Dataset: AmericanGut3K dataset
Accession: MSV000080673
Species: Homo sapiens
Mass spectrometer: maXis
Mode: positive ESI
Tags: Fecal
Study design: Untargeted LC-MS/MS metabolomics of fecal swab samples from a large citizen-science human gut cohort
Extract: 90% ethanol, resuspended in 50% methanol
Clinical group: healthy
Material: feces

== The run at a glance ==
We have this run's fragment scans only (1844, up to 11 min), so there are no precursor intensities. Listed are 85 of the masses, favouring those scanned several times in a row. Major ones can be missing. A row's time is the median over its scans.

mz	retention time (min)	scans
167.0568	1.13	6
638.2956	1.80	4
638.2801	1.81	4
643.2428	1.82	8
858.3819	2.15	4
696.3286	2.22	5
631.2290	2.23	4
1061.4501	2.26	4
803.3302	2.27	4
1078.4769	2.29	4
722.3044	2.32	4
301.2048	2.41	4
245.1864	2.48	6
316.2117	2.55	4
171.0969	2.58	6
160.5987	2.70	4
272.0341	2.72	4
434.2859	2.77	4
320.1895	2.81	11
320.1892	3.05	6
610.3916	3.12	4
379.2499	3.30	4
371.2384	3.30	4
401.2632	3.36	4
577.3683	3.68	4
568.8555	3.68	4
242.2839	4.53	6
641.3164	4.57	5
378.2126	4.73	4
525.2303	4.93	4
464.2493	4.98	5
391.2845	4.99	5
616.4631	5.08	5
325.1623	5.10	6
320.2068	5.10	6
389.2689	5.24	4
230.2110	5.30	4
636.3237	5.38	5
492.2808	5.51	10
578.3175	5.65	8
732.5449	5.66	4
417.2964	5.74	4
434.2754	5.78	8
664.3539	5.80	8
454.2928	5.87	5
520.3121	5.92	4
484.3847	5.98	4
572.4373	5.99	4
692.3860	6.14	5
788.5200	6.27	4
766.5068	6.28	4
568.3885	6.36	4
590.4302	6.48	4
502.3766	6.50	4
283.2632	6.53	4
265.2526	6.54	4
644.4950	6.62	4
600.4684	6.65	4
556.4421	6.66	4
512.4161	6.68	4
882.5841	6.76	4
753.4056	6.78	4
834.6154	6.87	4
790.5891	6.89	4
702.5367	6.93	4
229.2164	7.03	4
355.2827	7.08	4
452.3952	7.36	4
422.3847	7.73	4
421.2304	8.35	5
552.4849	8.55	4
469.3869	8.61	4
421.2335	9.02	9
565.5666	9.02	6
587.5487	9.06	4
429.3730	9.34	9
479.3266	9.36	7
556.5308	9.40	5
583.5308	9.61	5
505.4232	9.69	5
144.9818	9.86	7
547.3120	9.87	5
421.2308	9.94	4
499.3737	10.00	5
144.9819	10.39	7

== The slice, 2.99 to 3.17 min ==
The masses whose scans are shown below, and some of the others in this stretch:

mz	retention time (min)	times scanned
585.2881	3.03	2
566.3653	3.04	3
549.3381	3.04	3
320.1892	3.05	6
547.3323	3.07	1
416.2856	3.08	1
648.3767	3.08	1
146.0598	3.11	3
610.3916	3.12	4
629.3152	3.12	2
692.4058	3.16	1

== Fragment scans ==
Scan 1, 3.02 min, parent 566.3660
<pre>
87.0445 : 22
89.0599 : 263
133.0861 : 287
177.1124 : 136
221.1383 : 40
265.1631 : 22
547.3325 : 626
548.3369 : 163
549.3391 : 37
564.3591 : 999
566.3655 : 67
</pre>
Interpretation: Small ions: 89.0599 C4H9O2+.

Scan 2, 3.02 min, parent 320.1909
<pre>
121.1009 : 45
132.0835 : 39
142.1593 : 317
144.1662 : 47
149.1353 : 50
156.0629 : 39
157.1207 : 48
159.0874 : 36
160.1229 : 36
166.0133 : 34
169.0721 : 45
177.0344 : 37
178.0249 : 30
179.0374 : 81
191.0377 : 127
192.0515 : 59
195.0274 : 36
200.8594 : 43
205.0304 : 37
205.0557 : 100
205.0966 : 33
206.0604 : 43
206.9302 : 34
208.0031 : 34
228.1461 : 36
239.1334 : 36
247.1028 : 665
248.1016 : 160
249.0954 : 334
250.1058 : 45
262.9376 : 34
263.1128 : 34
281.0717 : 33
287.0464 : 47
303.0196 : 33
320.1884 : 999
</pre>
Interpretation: Ion formula C18H27ClN3+; adduct and structure open. This scan alone may not settle the call.

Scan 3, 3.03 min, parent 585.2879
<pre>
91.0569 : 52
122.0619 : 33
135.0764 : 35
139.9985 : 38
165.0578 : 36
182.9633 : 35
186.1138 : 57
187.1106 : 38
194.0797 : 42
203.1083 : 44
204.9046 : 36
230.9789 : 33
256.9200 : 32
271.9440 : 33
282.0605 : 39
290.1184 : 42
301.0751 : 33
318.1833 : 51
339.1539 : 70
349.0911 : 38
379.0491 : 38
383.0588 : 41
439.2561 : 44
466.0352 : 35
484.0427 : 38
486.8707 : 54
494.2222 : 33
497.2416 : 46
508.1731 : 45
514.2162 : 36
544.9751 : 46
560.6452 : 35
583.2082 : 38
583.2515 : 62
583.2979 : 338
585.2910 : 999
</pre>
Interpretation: Tentative composition C24H50KO13+. This scan alone may not settle the call.

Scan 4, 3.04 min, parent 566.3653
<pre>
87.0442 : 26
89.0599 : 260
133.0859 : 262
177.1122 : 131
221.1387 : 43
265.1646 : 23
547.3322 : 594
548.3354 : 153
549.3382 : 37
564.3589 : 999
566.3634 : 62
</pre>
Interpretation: Small ions: 89.0599 C4H9O2+.

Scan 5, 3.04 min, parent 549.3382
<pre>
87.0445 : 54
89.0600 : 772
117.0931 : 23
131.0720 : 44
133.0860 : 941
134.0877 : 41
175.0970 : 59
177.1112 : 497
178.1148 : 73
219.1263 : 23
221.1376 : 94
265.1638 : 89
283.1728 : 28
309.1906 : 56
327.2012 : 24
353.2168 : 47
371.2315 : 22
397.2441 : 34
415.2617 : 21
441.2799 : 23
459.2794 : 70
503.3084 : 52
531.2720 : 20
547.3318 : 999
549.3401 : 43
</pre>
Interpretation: Small ions: 89.0600 C4H9O2+, 87.0445 C4H7O2+.

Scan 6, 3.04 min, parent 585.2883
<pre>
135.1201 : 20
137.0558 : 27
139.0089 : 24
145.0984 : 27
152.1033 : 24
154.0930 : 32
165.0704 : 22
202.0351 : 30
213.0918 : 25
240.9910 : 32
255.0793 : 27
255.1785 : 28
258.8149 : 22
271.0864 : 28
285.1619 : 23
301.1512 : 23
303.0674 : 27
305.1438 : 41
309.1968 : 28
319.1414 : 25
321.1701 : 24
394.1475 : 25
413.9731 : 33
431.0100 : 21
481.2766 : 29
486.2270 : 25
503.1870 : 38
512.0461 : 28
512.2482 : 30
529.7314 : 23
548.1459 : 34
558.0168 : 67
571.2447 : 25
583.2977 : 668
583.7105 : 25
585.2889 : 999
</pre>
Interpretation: Tentative composition C24H50KO13+. This scan alone may not settle the call.

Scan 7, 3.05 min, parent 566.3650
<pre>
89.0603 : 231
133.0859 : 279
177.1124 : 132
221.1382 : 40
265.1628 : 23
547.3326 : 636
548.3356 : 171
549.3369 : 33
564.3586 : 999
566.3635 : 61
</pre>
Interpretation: Small ions: 89.0603 C4H9O2+.

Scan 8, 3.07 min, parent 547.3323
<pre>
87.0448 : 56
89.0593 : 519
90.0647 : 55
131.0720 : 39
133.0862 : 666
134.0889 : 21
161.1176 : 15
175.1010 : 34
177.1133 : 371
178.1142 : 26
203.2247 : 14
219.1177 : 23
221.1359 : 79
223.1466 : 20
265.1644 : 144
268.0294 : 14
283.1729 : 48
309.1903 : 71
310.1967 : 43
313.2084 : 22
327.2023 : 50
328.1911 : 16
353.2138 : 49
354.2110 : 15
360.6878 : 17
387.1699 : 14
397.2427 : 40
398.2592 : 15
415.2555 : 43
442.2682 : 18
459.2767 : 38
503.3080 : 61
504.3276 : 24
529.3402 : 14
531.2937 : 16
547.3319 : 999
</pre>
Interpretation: [M+H]+ of C24H50O13; best candidate, uncertain: dodecaethylene glycol, OCCOCCOCCOCCOCCOCCOCCOCCOCCOCCOCCOCCO. Likely class: Organooxygen compounds.
Assigned peaks:
87.0448 = C4H7O2+
89.0593 = C4H9O2+
265.1644 = C12H25O6+
283.1729 = C12H27O7+
309.1903 = C14H29O7+
327.2023 = C14H31O8+
397.2427 = C18H37O9+
415.2555 = C18H39O10+
459.2767 = C20H43O11+ loss of C4H8O2
503.3080 = C22H47O12+ loss of C2H4O
547.3319 = C24H51O13+ precursor
Chance of each structure for C24H50O13 [M+H]+:
dodecaethylene glycol, OCCOCCOCCOCCOCCOCCOCCOCCOCCOCCOCCOCCO 0.70
something else 0.30

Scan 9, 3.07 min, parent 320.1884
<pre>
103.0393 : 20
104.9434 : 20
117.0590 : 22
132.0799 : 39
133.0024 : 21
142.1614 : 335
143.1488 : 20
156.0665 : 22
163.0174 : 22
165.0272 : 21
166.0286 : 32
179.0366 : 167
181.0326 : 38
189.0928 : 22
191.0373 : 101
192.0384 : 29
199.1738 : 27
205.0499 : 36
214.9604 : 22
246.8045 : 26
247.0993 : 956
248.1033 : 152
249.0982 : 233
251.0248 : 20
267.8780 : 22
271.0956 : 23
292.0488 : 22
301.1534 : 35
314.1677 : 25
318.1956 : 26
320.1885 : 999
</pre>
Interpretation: [M+H]+ of C18H26ClN3: Chloroquine, CCN(CC)CCCC(C)Nc1ccnc2cc(Cl)ccc12. Likely class: Quinolines and derivatives. This scan alone may not settle the call.
Assigned peaks:
132.0799 = C9H10N+
179.0366 = C9H8ClN2+ (piece *Nc1ccnc2cc(Cl)ccc12)
191.0373 = C10H8ClN2+
247.0993 = C14H16ClN2+ (piece *CCCC(C)Nc1ccnc2cc(Cl)ccc12)
320.1885 = C18H27ClN3+ precursor
Chance of each structure for C18H26ClN3 [M+H]+:
Chloroquine, CCN(CC)CCCC(C)Nc1ccnc2cc(Cl)ccc12 0.93
something else 0.07

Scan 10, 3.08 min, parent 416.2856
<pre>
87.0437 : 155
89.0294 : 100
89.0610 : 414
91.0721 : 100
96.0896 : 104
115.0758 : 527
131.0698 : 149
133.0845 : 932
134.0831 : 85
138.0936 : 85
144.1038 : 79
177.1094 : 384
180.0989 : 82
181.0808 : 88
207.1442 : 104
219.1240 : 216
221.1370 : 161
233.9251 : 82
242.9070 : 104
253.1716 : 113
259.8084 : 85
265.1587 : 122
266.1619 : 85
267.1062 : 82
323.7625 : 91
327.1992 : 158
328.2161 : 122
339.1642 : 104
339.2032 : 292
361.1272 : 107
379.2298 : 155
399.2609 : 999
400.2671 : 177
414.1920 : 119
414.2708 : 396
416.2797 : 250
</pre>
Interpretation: Tentative composition C18H42NO9+. This scan alone may not settle the call.

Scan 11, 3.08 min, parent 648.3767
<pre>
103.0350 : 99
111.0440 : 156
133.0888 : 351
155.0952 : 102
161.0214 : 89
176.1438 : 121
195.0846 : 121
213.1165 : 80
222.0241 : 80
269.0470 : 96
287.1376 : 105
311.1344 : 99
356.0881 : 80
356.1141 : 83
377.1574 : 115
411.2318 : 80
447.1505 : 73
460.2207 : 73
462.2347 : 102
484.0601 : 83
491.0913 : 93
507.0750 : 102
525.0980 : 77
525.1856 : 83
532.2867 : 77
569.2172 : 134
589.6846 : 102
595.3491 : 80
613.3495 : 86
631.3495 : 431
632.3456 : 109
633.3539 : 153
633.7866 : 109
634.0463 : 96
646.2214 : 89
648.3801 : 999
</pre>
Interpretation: Tentative composition C28H58NO15+. This scan alone may not settle the call.

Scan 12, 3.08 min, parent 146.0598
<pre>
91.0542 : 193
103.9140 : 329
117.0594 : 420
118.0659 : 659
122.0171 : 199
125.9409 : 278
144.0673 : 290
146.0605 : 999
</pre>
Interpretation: Ion formula C9H8NO+; adduct and structure open.

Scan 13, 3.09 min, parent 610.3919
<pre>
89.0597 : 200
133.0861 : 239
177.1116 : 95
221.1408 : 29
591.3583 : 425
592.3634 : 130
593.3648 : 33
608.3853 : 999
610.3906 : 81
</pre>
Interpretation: Small ions: 89.0597 C4H9O2+.

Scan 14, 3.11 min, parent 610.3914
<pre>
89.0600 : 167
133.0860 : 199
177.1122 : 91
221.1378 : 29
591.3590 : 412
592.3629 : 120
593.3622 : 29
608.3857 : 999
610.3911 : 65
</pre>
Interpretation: Small ions: 89.0600 C4H9O2+.

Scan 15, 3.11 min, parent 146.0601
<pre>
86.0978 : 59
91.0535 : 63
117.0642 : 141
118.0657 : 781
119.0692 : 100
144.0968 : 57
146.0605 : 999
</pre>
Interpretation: Ion formula C9H8NO+; adduct and structure open. This scan alone may not settle the call.
Assigned peaks:
91.0535 = C7H7+ loss of C2HNO
118.0657 = C8H8N+ loss of CO
146.0605 = C9H8NO+ precursor

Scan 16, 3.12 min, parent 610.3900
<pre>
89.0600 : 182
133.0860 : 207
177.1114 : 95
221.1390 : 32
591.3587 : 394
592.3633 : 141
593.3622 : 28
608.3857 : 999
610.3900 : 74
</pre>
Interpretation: Small ions: 89.0600 C4H9O2+.

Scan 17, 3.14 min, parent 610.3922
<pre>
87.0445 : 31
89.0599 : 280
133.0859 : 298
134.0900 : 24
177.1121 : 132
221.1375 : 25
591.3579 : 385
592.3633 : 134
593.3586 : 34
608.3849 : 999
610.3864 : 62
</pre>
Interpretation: Small ions: 89.0599 C4H9O2+.

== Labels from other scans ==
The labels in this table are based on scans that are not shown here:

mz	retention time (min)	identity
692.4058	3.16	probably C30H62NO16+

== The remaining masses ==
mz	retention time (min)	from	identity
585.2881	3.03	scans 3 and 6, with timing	probably [M+K]+ of the molecule that gives 547.3323 (tentatively dodecaethylene glycol), usually a lab contaminant
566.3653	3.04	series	likely a PEG-type polymer or detergent, in a series with steps of C2H4O
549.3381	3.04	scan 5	unassigned
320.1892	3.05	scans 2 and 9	likely Chloroquine, C18H26ClN3 [M+H]+
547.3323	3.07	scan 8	tentatively dodecaethylene glycol, C24H50O13 [M+H]+, usually a lab contaminant
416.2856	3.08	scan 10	tentatively C18H42NO9+
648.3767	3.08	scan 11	tentatively C28H58NO15+
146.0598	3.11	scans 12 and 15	probably C9H8NO+
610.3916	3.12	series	likely a PEG-type polymer or detergent, in a series with steps of C2H4O
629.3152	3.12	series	likely a PEG-type polymer or detergent, in a series with steps of C2H4O

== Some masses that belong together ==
- At 3.07 min, 2 masses probably come from one molecule, tentatively dodecaethylene glycol (C24H50O13), usually a lab contaminant: 547.3323 [M+H]+ and 585.2881 [M+K]+.